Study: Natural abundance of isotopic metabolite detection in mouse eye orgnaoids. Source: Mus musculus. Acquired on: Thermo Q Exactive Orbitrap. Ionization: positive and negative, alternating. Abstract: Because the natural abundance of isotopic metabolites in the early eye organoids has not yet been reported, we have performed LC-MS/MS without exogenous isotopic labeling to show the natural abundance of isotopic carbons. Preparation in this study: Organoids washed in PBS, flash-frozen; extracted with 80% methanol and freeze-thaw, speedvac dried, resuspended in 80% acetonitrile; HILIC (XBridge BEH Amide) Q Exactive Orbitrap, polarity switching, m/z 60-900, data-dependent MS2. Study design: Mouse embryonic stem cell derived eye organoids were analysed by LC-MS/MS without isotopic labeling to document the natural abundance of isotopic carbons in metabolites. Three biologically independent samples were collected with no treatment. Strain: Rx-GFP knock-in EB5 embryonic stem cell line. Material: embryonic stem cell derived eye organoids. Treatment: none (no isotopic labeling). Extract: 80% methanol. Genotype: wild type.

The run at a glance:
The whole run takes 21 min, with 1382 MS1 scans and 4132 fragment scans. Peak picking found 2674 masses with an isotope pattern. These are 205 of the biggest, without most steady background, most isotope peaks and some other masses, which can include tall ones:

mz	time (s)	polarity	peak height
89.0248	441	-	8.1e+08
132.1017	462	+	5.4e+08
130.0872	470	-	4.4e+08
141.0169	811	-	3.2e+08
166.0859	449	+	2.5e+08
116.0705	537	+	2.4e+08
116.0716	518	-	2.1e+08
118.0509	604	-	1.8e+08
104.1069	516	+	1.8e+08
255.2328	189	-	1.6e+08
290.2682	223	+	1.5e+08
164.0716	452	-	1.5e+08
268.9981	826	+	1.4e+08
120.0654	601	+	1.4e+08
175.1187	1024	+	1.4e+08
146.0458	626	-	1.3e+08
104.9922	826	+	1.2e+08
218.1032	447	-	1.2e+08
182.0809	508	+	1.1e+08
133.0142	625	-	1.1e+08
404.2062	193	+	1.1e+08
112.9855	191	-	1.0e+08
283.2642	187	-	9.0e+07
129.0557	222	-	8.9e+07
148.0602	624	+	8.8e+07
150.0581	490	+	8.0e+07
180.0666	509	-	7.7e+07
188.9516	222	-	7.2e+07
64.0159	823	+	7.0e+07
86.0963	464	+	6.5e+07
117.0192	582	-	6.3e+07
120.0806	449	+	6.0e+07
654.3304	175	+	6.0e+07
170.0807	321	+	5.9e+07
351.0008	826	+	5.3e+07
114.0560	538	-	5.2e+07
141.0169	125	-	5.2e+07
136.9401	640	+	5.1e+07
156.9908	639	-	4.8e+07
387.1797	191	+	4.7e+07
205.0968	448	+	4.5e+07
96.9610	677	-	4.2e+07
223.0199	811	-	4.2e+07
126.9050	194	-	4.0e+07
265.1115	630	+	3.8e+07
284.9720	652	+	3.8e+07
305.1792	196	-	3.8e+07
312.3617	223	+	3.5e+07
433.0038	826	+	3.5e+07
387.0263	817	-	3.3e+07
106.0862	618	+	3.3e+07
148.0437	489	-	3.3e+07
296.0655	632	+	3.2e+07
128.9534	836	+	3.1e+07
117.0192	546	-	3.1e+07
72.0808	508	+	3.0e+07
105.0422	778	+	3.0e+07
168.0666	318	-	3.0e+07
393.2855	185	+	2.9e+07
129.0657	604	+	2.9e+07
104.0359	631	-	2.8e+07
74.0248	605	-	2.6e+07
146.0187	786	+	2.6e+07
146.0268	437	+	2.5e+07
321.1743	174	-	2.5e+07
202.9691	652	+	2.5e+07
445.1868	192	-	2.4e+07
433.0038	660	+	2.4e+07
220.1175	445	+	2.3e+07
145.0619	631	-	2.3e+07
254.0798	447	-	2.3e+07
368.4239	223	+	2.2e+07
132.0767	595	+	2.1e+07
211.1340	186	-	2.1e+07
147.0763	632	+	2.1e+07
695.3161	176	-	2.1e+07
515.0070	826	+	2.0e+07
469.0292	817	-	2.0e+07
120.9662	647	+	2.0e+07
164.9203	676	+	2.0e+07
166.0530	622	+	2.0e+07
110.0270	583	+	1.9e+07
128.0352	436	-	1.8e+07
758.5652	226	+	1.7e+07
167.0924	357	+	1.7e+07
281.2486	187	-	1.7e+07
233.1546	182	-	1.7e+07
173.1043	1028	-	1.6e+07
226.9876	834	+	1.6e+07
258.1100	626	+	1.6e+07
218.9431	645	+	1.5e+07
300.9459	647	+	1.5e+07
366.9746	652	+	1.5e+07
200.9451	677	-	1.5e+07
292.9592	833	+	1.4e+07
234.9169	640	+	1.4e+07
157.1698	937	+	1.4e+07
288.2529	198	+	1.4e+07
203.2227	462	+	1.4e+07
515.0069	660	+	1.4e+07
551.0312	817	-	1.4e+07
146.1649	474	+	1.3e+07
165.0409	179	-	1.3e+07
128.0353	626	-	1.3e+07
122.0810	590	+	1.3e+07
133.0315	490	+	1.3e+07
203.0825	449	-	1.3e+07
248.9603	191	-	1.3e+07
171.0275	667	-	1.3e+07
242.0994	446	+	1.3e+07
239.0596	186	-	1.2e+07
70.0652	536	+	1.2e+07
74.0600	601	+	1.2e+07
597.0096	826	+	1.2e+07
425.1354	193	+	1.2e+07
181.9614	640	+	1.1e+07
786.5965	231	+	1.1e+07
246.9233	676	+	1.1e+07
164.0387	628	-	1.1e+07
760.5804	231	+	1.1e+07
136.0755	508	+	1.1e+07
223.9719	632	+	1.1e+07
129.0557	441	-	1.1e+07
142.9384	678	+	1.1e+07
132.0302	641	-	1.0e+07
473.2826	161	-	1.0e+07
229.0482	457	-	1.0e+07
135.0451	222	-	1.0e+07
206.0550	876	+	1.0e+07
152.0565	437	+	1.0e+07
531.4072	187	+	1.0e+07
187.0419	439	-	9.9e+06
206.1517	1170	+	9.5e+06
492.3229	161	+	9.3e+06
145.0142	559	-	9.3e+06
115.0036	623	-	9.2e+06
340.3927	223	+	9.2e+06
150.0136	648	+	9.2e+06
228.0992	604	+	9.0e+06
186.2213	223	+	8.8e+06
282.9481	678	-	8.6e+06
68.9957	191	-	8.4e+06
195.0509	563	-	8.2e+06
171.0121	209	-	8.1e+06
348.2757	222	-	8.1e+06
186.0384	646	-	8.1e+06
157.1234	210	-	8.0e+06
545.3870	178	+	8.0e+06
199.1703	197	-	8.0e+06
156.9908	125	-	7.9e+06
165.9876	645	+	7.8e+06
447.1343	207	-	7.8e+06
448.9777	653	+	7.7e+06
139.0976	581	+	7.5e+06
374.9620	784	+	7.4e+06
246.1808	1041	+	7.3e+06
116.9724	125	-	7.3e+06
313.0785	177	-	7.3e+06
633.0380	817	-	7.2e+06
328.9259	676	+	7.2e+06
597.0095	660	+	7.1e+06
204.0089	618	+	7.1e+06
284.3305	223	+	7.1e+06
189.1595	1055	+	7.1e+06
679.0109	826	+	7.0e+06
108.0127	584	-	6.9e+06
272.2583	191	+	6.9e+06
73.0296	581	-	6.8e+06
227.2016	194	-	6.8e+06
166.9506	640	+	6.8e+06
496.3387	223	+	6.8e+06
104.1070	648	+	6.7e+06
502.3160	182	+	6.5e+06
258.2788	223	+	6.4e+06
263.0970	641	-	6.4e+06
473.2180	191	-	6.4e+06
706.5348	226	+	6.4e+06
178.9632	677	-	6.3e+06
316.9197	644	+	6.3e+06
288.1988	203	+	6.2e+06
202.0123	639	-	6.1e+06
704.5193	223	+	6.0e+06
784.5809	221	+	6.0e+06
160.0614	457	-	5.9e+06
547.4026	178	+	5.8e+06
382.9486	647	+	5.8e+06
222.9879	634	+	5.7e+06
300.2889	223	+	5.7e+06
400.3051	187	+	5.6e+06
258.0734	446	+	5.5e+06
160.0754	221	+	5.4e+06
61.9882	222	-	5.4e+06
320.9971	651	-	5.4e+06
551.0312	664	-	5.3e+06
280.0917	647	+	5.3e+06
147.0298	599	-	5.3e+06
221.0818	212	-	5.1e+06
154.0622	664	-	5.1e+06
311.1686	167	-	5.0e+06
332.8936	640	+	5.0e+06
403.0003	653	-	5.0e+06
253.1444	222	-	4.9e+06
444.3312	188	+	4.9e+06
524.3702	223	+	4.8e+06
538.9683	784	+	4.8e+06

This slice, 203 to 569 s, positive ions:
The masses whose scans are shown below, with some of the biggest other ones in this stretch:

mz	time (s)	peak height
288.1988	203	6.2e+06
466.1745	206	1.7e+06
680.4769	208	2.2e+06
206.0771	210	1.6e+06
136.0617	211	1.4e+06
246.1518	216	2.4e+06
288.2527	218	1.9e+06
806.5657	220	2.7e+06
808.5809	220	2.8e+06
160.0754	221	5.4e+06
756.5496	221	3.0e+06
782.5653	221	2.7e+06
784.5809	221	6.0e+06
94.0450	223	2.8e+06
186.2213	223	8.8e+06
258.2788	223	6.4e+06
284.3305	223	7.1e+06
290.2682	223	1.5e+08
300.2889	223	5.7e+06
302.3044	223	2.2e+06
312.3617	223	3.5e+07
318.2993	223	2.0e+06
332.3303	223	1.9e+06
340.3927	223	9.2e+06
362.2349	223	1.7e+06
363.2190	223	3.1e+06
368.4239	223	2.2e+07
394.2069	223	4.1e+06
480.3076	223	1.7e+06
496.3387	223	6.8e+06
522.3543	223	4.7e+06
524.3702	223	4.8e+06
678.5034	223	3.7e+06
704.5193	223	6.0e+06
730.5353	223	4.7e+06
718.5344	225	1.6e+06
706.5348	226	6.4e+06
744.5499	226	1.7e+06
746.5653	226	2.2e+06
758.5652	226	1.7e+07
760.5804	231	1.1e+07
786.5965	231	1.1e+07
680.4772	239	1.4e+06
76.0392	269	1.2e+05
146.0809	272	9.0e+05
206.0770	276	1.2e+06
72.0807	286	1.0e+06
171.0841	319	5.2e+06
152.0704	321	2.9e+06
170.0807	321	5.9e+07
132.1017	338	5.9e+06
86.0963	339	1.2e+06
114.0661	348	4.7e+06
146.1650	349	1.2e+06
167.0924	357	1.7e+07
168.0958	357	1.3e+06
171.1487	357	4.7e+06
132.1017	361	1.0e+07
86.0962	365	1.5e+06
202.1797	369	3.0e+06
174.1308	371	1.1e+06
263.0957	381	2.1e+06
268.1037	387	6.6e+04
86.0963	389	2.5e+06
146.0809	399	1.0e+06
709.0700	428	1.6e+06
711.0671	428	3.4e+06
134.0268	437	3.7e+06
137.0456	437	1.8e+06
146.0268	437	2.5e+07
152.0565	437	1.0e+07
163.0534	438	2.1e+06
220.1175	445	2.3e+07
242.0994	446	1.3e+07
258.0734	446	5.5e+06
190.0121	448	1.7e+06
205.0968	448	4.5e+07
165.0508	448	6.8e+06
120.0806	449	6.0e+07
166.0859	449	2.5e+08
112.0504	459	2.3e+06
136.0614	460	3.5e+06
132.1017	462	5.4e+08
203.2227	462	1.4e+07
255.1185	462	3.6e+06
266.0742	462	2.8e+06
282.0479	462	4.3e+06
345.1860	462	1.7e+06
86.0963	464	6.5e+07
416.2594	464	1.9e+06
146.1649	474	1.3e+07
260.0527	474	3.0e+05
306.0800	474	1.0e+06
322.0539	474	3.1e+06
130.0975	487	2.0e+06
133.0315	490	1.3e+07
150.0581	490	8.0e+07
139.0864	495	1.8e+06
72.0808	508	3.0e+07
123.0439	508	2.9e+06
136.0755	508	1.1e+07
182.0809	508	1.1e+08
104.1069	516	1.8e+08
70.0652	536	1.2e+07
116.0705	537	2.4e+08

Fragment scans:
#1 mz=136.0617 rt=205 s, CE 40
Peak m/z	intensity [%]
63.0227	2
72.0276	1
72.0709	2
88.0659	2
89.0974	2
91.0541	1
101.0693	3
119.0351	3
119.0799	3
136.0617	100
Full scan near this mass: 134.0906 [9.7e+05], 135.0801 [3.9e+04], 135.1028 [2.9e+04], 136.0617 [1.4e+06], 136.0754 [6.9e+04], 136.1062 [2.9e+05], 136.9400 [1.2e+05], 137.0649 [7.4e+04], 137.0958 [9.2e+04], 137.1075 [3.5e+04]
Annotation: Ion formula C5H6N5+; adduct and structure open.

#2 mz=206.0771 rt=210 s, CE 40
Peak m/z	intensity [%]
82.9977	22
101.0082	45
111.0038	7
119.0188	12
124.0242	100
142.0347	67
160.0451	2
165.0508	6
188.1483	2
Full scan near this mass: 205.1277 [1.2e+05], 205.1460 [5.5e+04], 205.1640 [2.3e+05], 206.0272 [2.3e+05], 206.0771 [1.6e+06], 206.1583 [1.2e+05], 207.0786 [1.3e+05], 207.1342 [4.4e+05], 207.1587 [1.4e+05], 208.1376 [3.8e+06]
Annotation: Reads as magnesium adduct ion (MgC8H12N3O2+). Estimated probability 0.51.

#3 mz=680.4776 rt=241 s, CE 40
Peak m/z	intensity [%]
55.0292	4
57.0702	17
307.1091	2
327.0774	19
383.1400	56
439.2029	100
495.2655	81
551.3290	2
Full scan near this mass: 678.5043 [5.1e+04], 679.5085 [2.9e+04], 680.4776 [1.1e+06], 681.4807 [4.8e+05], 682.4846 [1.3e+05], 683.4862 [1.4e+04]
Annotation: [M+NH4]+ of C42H63O4P, probably Tris(2,4-di-tert-butylphenyl)phosphate, CC(C)(C)c1ccc(OP(=O)(Oc2ccc(C(C)(C)C)cc2C(C)(C)C)Oc2ccc(C(C)(C)C)cc2C(C)(C)C)c(C(C)(C)C)c1. Estimated probability 0.78. Class: Organic phosphoric acids and derivatives.
Chance of each structure for C42H63O4P [M+NH4]+:
  Tris(2,4-di-tert-butylphenyl)phosphate, CC(C)(C)c1ccc(OP(=O)(Oc2ccc(C(C)(C)C)cc2C(C)(C)C)Oc2ccc(C(C)(C)C)cc2C(C)(C)C)c(C(C)(C)C)c1: 0.78
  not listed: 0.22
Peak formulas, by exact mass:
  495.2655 C30H40O4P+
  439.2029 C26H32O4P+
  383.1400 C22H24O4P+
  327.0774 C18H16O4P+
  57.0702 C4H9+

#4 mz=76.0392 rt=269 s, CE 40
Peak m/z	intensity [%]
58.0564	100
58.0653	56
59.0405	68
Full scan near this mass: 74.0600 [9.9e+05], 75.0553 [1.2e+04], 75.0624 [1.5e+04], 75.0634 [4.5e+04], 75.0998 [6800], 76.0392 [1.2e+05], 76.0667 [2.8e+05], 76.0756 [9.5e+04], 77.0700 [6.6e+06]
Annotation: Ion formula C2H6NO2+; adduct and structure open. Some main peaks are unassigned, so the spectrum may be mixed. The spectrum may be mixed.

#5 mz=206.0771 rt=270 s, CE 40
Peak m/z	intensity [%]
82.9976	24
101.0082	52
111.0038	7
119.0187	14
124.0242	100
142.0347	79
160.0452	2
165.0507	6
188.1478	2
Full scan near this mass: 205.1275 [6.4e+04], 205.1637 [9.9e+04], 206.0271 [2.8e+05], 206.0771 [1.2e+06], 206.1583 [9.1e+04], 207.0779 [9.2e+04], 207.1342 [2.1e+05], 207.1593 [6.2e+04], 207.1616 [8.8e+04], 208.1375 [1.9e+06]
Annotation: Reads as magnesium adduct ion (MgC8H12N3O2+). Estimated probability 0.51.

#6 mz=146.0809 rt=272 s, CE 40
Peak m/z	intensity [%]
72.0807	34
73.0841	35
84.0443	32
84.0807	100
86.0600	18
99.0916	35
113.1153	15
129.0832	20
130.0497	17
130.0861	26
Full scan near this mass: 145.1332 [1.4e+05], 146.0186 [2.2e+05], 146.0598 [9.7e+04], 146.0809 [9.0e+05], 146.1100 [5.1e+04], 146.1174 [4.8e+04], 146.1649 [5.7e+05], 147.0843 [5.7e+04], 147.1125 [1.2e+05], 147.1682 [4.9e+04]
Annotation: C6H12NO3+; most likely C6H11NO3 as [M+H]+. No structure assigned. Estimated probability 0.84. The spectrum may be mixed.
Peak formulas, by exact mass:
  130.0497 C5H8NO3+ loss of CH4
  86.0600 C4H8NO+ loss of C2H4O2
  84.0807 C5H10N+ loss of CH2O3
  84.0443 C4H6NO+ loss of C2H6O2
  72.0807 C4H10N+ loss of C2H2O3

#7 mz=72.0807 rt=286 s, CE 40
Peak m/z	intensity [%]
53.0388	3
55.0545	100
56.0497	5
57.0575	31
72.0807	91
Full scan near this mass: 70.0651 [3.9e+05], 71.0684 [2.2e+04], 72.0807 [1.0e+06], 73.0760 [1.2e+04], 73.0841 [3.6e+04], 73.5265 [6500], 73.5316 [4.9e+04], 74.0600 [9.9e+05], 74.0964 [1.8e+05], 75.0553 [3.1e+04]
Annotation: Ion formula C4H10N+; adduct and structure open. Estimated probability 1.00.
Peak formulas, by exact mass:
  72.0807 C4H10N+ precursor
  56.0497 C3H6N+ loss of CH4
  55.0545 C4H7+ loss of NH3

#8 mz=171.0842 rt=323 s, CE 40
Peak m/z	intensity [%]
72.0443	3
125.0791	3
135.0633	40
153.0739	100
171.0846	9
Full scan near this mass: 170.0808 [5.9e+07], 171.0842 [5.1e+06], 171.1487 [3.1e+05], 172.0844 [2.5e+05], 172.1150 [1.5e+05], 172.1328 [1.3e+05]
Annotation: Ion formula C8H12NO3+; adduct and structure open. What was isolated is the M+1 isotope of that ion.

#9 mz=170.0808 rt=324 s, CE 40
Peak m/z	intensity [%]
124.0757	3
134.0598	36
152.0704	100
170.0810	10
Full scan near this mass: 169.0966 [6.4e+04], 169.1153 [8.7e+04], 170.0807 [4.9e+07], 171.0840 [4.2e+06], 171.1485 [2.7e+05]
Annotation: [M+H]+ of C8H11NO3: pyridoxine, Cc1ncc(CO)c(CO)c1O. Estimated probability 0.91. Class: Pyridines and derivatives.
Chance of each structure for C8H11NO3 [M+H]+:
  pyridoxine, Cc1ncc(CO)c(CO)c1O: 0.91
  not listed: 0.09
Peak formulas, by exact mass:
  170.0810 C8H12NO3+ precursor
  152.0704 C8H10NO2+ loss of H2O
  134.0598 C8H8NO+ loss of 2 H2O

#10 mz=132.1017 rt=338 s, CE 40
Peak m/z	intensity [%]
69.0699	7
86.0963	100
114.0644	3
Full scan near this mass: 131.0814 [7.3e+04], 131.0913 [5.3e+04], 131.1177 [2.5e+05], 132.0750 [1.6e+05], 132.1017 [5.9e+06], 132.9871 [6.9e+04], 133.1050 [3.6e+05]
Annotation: C6H14NO2+; most likely C6H13NO2 as [M+H]+. No structure assigned. Estimated probability 0.99. Class: Carboxylic acids and derivatives.
Chance of each structure for C6H13NO2 [M+H]+:
  Isoleucine, CCC(C)C(N)C(=O)O: 0.22
  Leucine, CC(C)CC(N)C(=O)O: 0.12
  Norleucine, CCCCC(N)C(=O)O: 0.04
  not listed: 0.62
Peak formulas, by exact mass:
  86.0963 C5H12N+ loss of CH2O2
  69.0699 C5H9+ loss of CH5NO2

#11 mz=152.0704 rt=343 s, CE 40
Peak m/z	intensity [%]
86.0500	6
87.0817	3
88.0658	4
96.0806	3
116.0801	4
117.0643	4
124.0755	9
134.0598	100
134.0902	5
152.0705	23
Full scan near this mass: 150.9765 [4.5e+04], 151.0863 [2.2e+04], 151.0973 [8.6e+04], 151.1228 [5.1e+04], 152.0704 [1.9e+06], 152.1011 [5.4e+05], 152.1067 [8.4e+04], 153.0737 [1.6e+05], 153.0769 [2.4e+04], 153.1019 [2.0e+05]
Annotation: This mass peaks at the same time as that of scan 9, and together they fit one molecule, C8H11NO3, as [M+H]+ there and [M+H-H2O]+ here. pyridoxine, C8H11NO3, [M+H-H2O]+, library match (level 2). SMILES Cc1ncc(CO)c(CO)c1O. Class: Pyridines and derivatives.
Peak formulas, by exact mass:
  152.0705 C8H10NO2+ precursor
  134.0598 C8H8NO+ loss of H2O
  124.0755 C7H10NO+ loss of CO
  96.0806 C6H10N+ loss of C2O2

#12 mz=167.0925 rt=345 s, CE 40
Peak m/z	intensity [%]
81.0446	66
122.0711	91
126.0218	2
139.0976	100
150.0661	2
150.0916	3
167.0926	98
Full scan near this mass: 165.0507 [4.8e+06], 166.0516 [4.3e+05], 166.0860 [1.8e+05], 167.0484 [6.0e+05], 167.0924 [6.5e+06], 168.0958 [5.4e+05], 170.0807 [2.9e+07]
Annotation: Ion formula C7H11N4O+; adduct and structure open. Estimated probability 1.00.
Peak formulas, by exact mass:
  167.0926 C7H11N4O+ precursor
  139.0976 C6H11N4+ loss of CO
  122.0711 C6H8N3+ loss of CH3NO
  81.0446 C4H5N2+ loss of C3H6N2O

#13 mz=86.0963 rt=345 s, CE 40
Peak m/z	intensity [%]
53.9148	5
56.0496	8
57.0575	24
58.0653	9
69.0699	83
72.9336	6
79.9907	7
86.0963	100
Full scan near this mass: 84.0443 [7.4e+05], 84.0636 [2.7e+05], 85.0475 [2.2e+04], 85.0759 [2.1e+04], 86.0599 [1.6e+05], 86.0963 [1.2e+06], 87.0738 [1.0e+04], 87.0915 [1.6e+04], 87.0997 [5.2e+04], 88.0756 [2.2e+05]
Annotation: C5H12N+; most likely C5H11N as [M+H]+. No structure assigned. Estimated probability 0.81.
Peak formulas, by exact mass:
  86.0963 C5H12N+ precursor
  69.0699 C5H9+ loss of NH3
  58.0653 C3H8N+ loss of C2H4
  56.0496 C3H6N+ loss of C2H6

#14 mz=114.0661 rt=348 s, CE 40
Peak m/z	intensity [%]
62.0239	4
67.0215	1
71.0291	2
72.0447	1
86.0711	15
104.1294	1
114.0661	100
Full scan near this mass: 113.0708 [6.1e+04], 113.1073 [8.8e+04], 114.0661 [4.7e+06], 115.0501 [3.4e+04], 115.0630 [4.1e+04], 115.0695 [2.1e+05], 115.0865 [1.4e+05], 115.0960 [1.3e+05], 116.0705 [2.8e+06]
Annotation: C4H8N3O+; most likely C4H7N3O as [M+H]+. No structure assigned. Estimated probability 0.98.
Peak formulas, by exact mass:
  114.0661 C4H8N3O+ precursor
  86.0711 C3H8N3+ loss of CO
  72.0447 C3H6NO+ loss of CH2N2

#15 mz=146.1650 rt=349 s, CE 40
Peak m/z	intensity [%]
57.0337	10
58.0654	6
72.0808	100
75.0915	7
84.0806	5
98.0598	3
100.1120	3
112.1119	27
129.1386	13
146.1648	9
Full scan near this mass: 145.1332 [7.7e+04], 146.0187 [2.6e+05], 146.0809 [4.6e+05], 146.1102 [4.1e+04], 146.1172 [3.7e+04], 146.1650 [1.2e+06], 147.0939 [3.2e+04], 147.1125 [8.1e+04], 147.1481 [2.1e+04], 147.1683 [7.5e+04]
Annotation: Neutral formula C7H19N3 ([M+H]+); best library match spermidine, SMILES NCCCCNCCCN. Compound class: Organonitrogen compounds.
Peak formulas, by exact mass:
  146.1648 C7H20N3+ precursor
  129.1386 C7H17N2+ loss of NH3
  75.0915 C3H11N2+ loss of C4H9N
  72.0808 C4H10N+ loss of C3H10N2
  58.0654 C3H8N+ loss of C4H12N2

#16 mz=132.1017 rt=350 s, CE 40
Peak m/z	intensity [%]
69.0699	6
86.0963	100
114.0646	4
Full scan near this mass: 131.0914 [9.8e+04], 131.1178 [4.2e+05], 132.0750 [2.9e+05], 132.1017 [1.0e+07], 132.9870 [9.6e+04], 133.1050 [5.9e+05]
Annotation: C6H14NO2+; most likely C6H13NO2 as [M+H]+. No structure assigned. Estimated probability 0.99. Class: Carboxylic acids and derivatives.
Chance of each structure for C6H13NO2 [M+H]+:
  Isoleucine, CCC(C)C(N)C(=O)O: 0.22
  Leucine, CC(C)CC(N)C(=O)O: 0.12
  Norleucine, CCCCC(N)C(=O)O: 0.04
  not listed: 0.62
Peak formulas, by exact mass:
  86.0963 C5H12N+ loss of CH2O2
  69.0699 C5H9+ loss of CH5NO2

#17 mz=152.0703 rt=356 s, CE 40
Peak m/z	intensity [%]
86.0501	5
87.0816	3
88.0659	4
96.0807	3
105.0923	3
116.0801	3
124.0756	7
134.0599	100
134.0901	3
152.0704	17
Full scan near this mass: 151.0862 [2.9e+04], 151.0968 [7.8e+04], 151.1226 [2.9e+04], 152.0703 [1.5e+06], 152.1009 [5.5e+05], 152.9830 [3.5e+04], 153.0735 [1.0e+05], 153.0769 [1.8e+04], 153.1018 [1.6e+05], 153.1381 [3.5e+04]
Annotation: This mass peaks at the same time as that of scan 9, and together they fit one molecule, C8H11NO3, as [M+H]+ there and [M+H-H2O]+ here. That would make the ion C8H10NO2+.
Peak formulas, by exact mass:
  152.0704 C8H10NO2+ precursor
  134.0599 C8H8NO+ loss of H2O
  124.0756 C7H10NO+ loss of CO

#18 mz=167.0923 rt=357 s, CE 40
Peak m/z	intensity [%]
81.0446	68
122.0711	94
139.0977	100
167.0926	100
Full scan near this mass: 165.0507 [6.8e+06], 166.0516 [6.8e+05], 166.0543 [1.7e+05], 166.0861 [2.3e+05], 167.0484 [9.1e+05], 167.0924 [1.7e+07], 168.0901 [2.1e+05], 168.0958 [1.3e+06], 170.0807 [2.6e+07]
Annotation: Ion formula C7H11N4O+; adduct and structure open. Estimated probability 1.00.
Peak formulas, by exact mass:
  167.0926 C7H11N4O+ precursor
  139.0977 C6H11N4+ loss of CO
  122.0711 C6H8N3+ loss of CH3NO
  81.0446 C4H5N2+ loss of C3H6N2O

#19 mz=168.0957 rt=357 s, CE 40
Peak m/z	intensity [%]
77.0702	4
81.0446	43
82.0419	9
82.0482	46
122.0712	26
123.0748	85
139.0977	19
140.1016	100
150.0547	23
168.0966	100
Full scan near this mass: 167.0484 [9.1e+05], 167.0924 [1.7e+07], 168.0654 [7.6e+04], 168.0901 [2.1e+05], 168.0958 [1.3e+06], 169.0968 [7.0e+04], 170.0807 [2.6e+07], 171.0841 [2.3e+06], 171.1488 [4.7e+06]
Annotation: Ion formula C7H11N4O+; adduct and structure open. What was isolated is the M+1 isotope of that ion.

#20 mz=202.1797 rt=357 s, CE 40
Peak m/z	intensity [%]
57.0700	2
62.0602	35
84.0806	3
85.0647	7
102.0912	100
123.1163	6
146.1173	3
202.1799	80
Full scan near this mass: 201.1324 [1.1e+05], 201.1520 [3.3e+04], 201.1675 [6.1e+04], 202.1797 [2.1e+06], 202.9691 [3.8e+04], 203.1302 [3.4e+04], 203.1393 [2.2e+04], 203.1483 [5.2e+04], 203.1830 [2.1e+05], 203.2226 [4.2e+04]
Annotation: [M+H]+ of 4-Hydroxy-1-(2-hydroxyethyl)-2,2,6,6-tetramethylpiperidine (C11H23NO2); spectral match. CC1(C)CC(O)CC(C)(C)N1CCO.
Peak formulas, by exact mass:
  202.1799 C11H24NO2+ precursor
  146.1173 C7H16NO2+ loss of C4H8
  123.1163 C9H15+
  102.0912 C5H12NO+
  85.0647 C5H9O+
  84.0806 C5H10N+ tetrahydropyridinium (piperidine type)
  62.0602 C2H8NO+

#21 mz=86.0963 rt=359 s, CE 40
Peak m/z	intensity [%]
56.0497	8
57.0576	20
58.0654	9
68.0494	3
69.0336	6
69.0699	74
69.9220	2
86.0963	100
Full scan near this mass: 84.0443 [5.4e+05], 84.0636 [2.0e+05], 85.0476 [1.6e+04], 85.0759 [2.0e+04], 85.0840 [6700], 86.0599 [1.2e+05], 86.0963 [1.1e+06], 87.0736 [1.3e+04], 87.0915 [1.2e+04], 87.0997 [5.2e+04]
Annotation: Ion formula C5H12N+; adduct and structure open. Estimated probability 1.00.
Peak formulas, by exact mass:
  86.0963 C5H12N+ precursor
  69.0699 C5H9+ loss of NH3
  58.0654 C3H8N+ loss of C2H4
  56.0497 C3H6N+ loss of C2H6

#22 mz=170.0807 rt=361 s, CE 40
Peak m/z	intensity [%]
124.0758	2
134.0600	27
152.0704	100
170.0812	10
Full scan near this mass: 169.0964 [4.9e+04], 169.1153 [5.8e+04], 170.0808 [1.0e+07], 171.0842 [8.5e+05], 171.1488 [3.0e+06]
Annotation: [M+H]+ of C8H11NO3: pyridoxine, Cc1ncc(CO)c(CO)c1O. Estimated probability 0.91. Class: Pyridines and derivatives.
Chance of each structure for C8H11NO3 [M+H]+:
  pyridoxine, Cc1ncc(CO)c(CO)c1O: 0.91
  not listed: 0.09
Peak formulas, by exact mass:
  170.0812 C8H12NO3+ precursor
  152.0704 C8H10NO2+ loss of H2O
  134.0600 C8H8NO+ loss of 2 H2O

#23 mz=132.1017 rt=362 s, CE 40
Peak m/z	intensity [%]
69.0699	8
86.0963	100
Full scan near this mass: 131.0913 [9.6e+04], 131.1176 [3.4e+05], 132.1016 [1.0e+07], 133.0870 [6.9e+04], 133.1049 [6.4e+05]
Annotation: C6H14NO2+; most likely C6H13NO2 as [M+H]+. No structure assigned. Estimated probability 0.99. Class: Carboxylic acids and derivatives.
Chance of each structure for C6H13NO2 [M+H]+:
  Isoleucine, CCC(C)C(N)C(=O)O: 0.22
  Leucine, CC(C)CC(N)C(=O)O: 0.12
  Norleucine, CCCCC(N)C(=O)O: 0.04
  not listed: 0.62
Peak formulas, by exact mass:
  86.0963 C5H12N+ loss of CH2O2
  69.0699 C5H9+ loss of CH5NO2

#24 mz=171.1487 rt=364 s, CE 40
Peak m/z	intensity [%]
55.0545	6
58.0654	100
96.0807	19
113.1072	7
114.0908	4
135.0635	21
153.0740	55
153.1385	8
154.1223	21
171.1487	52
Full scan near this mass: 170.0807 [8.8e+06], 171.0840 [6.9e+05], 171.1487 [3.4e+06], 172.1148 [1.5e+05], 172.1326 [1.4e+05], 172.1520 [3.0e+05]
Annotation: Ion formula C9H19N2O+; adduct and structure open. Estimated probability 0.94.
Chance of each structure:
  CC1(C)CC(=NO)CC(C)(C)N1 as [M+H]+: 0.08
  6-amino-N-(3-hydroxypropyl)hexanamide, NCCCCCC(=O)NCCCO as [M+H-H2O]+: 0.07
  6-amino-N-cyclopropylhexanamide, NCCCCCC(=O)NC1CC1 as [M+H]+: 0.05
  not listed: 0.80
Peak formulas, by exact mass:
  171.1487 C9H19N2O+ precursor
  154.1223 C9H16NO+ loss of NH3
  153.1385 C9H17N2+ loss of H2O
  114.0908 C6H12NO+ loss of C3H7N
  113.1072 C6H13N2+ loss of C3H6O
  96.0807 C6H10N+ loss of C3H9NO
  58.0654 C3H8N+
  55.0545 C4H7+

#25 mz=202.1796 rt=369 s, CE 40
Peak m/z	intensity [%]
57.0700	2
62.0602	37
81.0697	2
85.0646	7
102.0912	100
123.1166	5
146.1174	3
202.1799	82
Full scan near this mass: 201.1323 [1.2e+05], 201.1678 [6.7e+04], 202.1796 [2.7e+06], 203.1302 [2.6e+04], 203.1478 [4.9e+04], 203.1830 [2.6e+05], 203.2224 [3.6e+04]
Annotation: [M+H]+, C11H23NO2, CC1(C)CC(O)CC(C)(C)N1CCO, 4-Hydroxy-1-(2-hydroxyethyl)-2,2,6,6-tetramethylpiperidine [level 2].
Peak formulas, by exact mass:
  202.1799 C11H24NO2+ precursor
  146.1174 C7H16NO2+ loss of C4H8
  123.1166 C9H15+
  102.0912 C5H12NO+
  85.0646 C5H9O+
  81.0697 C6H9+
  62.0602 C2H8NO+

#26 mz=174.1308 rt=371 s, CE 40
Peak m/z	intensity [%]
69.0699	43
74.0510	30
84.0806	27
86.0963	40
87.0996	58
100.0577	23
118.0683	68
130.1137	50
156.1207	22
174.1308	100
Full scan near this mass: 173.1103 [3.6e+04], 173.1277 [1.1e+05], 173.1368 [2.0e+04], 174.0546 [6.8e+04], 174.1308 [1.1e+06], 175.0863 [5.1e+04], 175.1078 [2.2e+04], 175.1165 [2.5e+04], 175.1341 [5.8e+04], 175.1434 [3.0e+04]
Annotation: Best ion formula, uncertain: C9H20NS+. The call may need more than this one scan. Estimated probability 0.78.
Peak formulas, by exact mass:
  174.1308 C9H20NS+ precursor
  118.0683 C5H12NS+ loss of C4H8
  86.0963 C5H12N+ loss of C4H8S
  84.0806 C5H10N+ loss of C4H10S
  69.0699 C5H9+

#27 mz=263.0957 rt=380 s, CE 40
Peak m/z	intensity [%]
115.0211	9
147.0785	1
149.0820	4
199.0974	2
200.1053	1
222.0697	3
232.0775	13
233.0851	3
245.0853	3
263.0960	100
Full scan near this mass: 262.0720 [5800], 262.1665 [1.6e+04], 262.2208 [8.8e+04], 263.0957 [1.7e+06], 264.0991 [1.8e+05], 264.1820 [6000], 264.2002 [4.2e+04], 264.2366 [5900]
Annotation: [M+H]+ of C12H14N4OS: Thiochrome, CC1=C(CCO)SC2=Nc3nc(C)ncc3CN21. Estimated probability 0.95. Class: Diazines.
Chance of each structure for C12H14N4OS [M+H]+:
  Thiochrome, CC1=C(CCO)SC2=Nc3nc(C)ncc3CN21: 0.95
  not listed: 0.05
Peak formulas, by exact mass:
  263.0960 C12H15N4OS+ precursor
  245.0853 C12H13N4S+ loss of H2O
  233.0851 C11H13N4S+ loss of CH2O
  232.0775 C11H12N4S+•
  222.0697 C10H12N3OS+ loss of C2H3N
  199.0974 C11H11N4+ loss of CH4OS
  149.0820 C7H9N4+
  115.0211 C5H7OS+

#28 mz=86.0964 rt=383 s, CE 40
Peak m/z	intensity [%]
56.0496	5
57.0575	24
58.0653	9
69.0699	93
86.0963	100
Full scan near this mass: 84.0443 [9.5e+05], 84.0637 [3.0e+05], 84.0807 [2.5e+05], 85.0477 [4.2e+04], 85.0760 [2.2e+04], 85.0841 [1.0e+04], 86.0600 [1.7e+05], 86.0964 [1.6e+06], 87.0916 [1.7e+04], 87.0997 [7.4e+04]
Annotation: C5H12N+; most likely C5H11N as [M+H]+. No structure assigned. Estimated probability 0.82.
Peak formulas, by exact mass:
  86.0963 C5H12N+ precursor
  69.0699 C5H9+ loss of NH3
  58.0653 C3H8N+ loss of C2H4
  56.0496 C3H6N+ loss of C2H6

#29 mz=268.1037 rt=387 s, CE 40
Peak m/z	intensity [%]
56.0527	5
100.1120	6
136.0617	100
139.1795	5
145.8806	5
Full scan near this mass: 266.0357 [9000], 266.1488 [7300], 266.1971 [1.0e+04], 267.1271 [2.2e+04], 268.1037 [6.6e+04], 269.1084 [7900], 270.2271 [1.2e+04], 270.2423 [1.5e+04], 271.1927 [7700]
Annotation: Ion formula C10H14N5O4+; adduct and structure open. Estimated probability 0.94.
Chance of each structure for C10H13N5O4 [M+H]+:
  2-(hydroxymethyl)-5-(2-imino-1H-purin-9-yl)oxolane-3,4-diol, N=c1nc2c(c[nH]1)ncn2C1OC(CO)C(O)C1O: 0.12
  Adenosine, Nc1ncnc2c1ncn2C1OC(CO)C(O)C1O: 0.07
  2-(6-aminopurin-9-yl)oxane-3,4,5-triol, Nc1ncnc2c1ncn2C1OCC(O)C(O)C1O: 0.04
  not listed: 0.77
Peak formulas, by exact mass:
  136.0617 C5H6N5+

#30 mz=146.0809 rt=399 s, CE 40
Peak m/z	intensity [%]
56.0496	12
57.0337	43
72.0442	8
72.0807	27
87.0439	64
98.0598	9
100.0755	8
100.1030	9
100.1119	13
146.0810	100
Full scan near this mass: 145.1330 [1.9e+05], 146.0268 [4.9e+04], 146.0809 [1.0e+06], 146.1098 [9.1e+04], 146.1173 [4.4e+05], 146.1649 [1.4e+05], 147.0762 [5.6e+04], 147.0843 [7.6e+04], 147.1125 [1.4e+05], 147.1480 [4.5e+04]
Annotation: C6H12NO3+; most likely C6H11NO3 as [M+H]+. No structure assigned. Estimated probability 0.82.
Peak formulas, by exact mass:
  146.0810 C6H12NO3+ precursor
  100.0755 C5H10NO+ loss of CH2O2
  98.0598 C5H8NO+ loss of CH4O2
  87.0439 C4H7O2+ loss of C2H5NO
  72.0807 C4H10N+ loss of C2H2O3
  72.0442 C3H6NO+ loss of C3H6O2
  57.0337 C3H5O+ loss of C3H7NO2
  56.0496 C3H6N+ loss of C3H6O3

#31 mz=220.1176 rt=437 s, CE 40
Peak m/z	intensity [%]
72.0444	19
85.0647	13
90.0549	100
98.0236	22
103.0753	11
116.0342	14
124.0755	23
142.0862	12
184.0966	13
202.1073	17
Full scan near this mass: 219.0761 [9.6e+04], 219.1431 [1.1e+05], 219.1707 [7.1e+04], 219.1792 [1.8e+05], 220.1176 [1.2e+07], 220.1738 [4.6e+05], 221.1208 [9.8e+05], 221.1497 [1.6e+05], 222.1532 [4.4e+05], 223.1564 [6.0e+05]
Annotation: [M+H]+, C9H17NO5, CC(C)(CO)C(O)C(=O)NCCC(=O)O, pantothenic acid [level 2]. Belongs to Organooxygen compounds.
Peak formulas, by exact mass:
  202.1073 C9H16NO4+ loss of H2O
  184.0966 C9H14NO3+ loss of 2 H2O
  142.0862 C7H12NO2+ loss of C2H6O3
  124.0755 C7H10NO+
  116.0342 C4H6NO3+
  103.0753 C5H11O2+
  98.0236 C4H4NO2+
  90.0549 C3H8NO2+
  85.0647 C5H9O+
  72.0444 C3H6NO+

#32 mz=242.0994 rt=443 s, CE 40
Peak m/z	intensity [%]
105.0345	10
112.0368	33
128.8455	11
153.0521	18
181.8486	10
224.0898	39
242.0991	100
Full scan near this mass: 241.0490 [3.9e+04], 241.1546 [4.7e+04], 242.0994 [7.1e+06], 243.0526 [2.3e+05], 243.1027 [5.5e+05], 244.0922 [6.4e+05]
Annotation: Comes out with scan 31, and the two masses fit one molecule, C9H17NO5, as [M+H]+ there and [M+Na]+ here. [M+Na]+ of C9H17NO5, probably pantothenic acid, CC(C)(CO)C(O)C(=O)NCCC(=O)O. Estimated probability 0.83.
Chance of each structure for C9H17NO5 [M+Na]+:
  pantothenic acid, CC(C)(CO)C(O)C(=O)NCCC(=O)O: 0.83
  not listed: 0.17
Peak formulas, by exact mass:
  242.0991 C9H17NNaO5+ precursor
  224.0898 C9H15NNaO4+ loss of H2O
  153.0521 C6H10NaO3+ loss of C3H7NO2
  112.0368 C3H7NNaO2+

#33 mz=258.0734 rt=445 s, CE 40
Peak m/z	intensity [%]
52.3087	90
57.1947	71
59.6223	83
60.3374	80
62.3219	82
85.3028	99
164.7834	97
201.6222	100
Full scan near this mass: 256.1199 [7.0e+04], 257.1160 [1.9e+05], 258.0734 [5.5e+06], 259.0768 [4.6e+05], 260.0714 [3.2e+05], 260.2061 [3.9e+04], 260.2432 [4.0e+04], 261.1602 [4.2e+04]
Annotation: Elutes with scan 31, and the two masses fit one molecule, C9H17NO5, as [M+H]+ there and [M+K]+ here. The ion is then C9H17KNO5+.

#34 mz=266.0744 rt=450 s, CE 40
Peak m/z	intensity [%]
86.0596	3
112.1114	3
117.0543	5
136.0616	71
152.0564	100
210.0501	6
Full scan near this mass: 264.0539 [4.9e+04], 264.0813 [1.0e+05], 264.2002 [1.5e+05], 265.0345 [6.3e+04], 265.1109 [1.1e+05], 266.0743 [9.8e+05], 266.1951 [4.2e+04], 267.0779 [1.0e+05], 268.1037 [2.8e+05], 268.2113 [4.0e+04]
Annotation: Small ions: 136.0616 C5H6N5+, 117.0543 C5H9O3+.

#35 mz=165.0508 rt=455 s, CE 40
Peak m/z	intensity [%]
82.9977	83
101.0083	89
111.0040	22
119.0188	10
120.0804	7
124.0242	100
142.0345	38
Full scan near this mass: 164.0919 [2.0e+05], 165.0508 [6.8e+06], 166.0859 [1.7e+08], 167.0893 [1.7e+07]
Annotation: Reads as magnesium adduct ion (MgC6H9N2O2+). Estimated probability 0.87.

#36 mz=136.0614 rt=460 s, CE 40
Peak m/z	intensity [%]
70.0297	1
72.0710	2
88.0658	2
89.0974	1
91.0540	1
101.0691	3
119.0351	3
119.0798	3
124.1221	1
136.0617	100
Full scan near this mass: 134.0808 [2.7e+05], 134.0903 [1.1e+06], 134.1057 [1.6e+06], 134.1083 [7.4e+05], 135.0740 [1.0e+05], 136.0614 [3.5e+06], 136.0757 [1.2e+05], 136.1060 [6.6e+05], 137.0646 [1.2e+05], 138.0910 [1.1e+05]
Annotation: Ion formula C5H6N5+; adduct and structure open.

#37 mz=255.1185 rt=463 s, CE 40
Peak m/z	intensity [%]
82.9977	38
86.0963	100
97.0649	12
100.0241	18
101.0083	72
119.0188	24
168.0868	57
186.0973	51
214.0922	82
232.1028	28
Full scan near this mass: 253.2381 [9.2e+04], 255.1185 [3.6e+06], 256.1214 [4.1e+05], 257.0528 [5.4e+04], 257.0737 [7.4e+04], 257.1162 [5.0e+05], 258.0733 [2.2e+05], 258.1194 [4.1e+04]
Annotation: Small ions: 97.0649 C6H9O+.

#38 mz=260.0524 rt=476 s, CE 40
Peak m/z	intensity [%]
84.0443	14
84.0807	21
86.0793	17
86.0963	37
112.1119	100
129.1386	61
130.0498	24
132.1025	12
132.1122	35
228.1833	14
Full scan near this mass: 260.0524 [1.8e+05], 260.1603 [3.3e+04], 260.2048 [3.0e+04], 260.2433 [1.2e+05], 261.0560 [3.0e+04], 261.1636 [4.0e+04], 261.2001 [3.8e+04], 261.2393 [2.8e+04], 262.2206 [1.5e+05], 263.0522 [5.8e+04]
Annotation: Small ions: 130.0498 C5H8NO3+, 84.0443 C4H6NO+. The spectrum may be mixed.

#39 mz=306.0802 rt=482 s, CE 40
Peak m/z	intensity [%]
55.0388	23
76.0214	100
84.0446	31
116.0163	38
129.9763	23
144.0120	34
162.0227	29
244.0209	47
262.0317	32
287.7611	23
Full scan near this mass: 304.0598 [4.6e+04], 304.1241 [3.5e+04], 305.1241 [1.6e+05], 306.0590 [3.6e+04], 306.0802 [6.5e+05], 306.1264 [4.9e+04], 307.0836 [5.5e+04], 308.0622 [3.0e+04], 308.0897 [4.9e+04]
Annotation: Ion formula C10H13N5NaO5+; adduct and structure open. Another ion of the same compound would help confirm this. Some main peaks are unassigned, so the spectrum may be mixed.

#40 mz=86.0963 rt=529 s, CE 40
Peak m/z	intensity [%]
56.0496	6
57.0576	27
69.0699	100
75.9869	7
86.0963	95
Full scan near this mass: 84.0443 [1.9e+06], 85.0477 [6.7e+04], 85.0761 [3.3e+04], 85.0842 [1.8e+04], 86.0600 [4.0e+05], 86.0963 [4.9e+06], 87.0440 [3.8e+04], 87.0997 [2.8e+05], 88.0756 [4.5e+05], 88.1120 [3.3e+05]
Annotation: C5H12N+; most likely C5H11N as [M+H]+. No structure assigned. Estimated probability 0.81.
Peak formulas, by exact mass:
  86.0963 C5H12N+ precursor
  69.0699 C5H9+ loss of NH3
  56.0496 C3H6N+ loss of C2H6

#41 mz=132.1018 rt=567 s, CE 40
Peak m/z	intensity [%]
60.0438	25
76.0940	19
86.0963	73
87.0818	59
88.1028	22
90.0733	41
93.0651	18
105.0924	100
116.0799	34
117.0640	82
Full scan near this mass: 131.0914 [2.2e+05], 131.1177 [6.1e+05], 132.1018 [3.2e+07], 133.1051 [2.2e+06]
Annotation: C6H14NO2+; most likely C6H13NO2 as [M+H]+. No structure assigned.

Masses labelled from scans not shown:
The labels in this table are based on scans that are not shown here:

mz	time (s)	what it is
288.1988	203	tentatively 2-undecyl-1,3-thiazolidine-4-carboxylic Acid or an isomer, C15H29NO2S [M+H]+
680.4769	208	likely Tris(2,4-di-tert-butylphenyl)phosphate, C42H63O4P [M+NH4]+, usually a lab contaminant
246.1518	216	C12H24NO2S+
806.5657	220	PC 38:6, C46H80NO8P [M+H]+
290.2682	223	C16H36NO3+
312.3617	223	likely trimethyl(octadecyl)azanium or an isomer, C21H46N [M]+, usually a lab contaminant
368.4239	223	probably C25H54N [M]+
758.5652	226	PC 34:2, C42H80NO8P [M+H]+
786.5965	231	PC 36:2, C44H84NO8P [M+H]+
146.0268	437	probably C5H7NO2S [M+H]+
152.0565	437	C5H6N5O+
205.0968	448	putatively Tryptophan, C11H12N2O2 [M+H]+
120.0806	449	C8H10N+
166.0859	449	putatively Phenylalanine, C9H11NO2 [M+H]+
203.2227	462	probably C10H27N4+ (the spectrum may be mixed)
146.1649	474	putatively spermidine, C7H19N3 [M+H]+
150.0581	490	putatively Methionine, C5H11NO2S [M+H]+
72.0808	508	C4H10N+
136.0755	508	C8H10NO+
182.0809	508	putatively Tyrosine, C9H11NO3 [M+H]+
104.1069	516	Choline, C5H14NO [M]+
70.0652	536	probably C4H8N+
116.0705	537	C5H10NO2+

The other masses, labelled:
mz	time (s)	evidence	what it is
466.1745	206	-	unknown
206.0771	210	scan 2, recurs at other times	probably a magnesium adduct ion (perhaps background, or a peak's tail)
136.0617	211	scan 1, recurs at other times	probably C5H6N5+ (perhaps background, or a peak's tail)
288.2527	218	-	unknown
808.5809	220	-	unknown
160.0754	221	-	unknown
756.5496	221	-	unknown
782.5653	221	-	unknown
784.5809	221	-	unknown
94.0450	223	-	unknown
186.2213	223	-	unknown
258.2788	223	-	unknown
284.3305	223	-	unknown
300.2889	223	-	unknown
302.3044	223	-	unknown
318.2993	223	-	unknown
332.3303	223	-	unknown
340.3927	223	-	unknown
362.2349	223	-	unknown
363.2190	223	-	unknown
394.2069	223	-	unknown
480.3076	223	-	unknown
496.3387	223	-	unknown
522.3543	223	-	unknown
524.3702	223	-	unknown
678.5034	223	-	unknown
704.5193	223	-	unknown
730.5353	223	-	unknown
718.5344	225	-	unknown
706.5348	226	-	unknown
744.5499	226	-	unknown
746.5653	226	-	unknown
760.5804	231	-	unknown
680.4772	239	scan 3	likely Tris(2,4-di-tert-butylphenyl)phosphate, C42H63O4P [M+NH4]+, usually a lab contaminant
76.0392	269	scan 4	probably C2H6NO2+ (the spectrum may be mixed)
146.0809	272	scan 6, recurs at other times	probably C6H11NO3 [M+H]+ (the spectrum may be mixed) (perhaps background, or a peak's tail)
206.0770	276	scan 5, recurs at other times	probably a magnesium adduct ion (perhaps background, or a peak's tail)
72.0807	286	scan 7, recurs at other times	C4H10N+ (perhaps background, or a peak's tail)
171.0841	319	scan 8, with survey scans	probably an isotope peak of 170.0807
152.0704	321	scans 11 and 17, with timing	probably [M+H-H2O]+ of the molecule that gives 170.0807 (pyridoxine)
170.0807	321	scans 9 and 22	pyridoxine, C8H11NO3 [M+H]+
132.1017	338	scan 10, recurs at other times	probably C6H13NO2 [M+H]+ (perhaps background, or a peak's tail)
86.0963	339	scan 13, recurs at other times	probably C5H11N [M+H]+ (perhaps background, or a peak's tail)
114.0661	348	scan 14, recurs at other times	probably C4H7N3O [M+H]+ (perhaps background, or a peak's tail)
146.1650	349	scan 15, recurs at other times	putatively spermidine, C7H19N3 [M+H]+ (perhaps background, or a peak's tail)
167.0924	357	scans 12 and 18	C7H11N4O+
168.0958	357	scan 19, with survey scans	probably an isotope peak of 167.0924
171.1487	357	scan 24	C9H19N2O+
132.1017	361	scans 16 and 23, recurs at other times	probably C6H13NO2 [M+H]+ (perhaps background, or a peak's tail)
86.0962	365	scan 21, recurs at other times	C5H12N+ (perhaps background, or a peak's tail)
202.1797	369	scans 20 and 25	putatively 4-Hydroxy-1-(2-hydroxyethyl)-2,2,6,6-tetramethylpiperidine, C11H23NO2 [M+H]+, usually a lab contaminant
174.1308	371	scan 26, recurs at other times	tentatively C9H20NS+ (perhaps background, or a peak's tail)
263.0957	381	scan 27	Thiochrome, C12H14N4OS [M+H]+
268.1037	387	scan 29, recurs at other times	C10H14N5O4+ (perhaps background, or a peak's tail)
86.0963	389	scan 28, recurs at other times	probably C5H11N [M+H]+ (perhaps background, or a peak's tail)
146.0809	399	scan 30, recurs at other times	probably C6H11NO3 [M+H]+ (perhaps background, or a peak's tail)
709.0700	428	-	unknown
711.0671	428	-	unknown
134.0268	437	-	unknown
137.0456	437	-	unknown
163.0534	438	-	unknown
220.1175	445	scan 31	putatively pantothenic acid, C9H17NO5 [M+H]+
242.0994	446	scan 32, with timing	probably [M+Na]+ of the molecule that gives 220.1175 (putatively pantothenic acid)
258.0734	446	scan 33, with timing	probably [M+K]+ of the molecule that gives 220.1175 (putatively pantothenic acid)
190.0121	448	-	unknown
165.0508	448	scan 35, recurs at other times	probably a magnesium adduct ion (perhaps background, or a peak's tail)
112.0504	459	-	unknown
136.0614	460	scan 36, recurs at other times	probably C5H6N5+ (perhaps background, or a peak's tail)
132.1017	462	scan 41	probably C6H13NO2 [M+H]+
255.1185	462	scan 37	unknown
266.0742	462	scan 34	unknown
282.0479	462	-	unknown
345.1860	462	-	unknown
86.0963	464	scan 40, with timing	C5H12N+, probably an in-source fragment of the molecule that gives 132.1017 (C6H13NO2)
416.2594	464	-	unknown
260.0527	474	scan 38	unknown
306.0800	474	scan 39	probably C10H13N5NaO5+ (the spectrum may be mixed)
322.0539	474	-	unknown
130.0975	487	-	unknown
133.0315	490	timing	probably [M+H-NH3]+ of the molecule that gives 150.0581 (putatively Methionine)
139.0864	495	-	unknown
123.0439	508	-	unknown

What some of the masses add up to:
- At 321 s, 2 masses probably come from one molecule, pyridoxine (C8H11NO3): 170.0807 [M+H]+ and 152.0704 [M+H-H2O]+.
- At 445 s, 3 masses probably come from one molecule, putatively pantothenic acid (C9H17NO5): 220.1175 [M+H]+, 242.0994 [M+Na]+ and 258.0734 [M+K]+.
- At 462 s, 2 masses probably come from one molecule, C6H13NO2: 132.1017 [M+H]+ and 86.0963 fragment.
- At 490 s, 2 masses probably come from one molecule, putatively Methionine (C5H11NO2S): 150.0581 [M+H]+ and 133.0315 [M+H-NH3]+.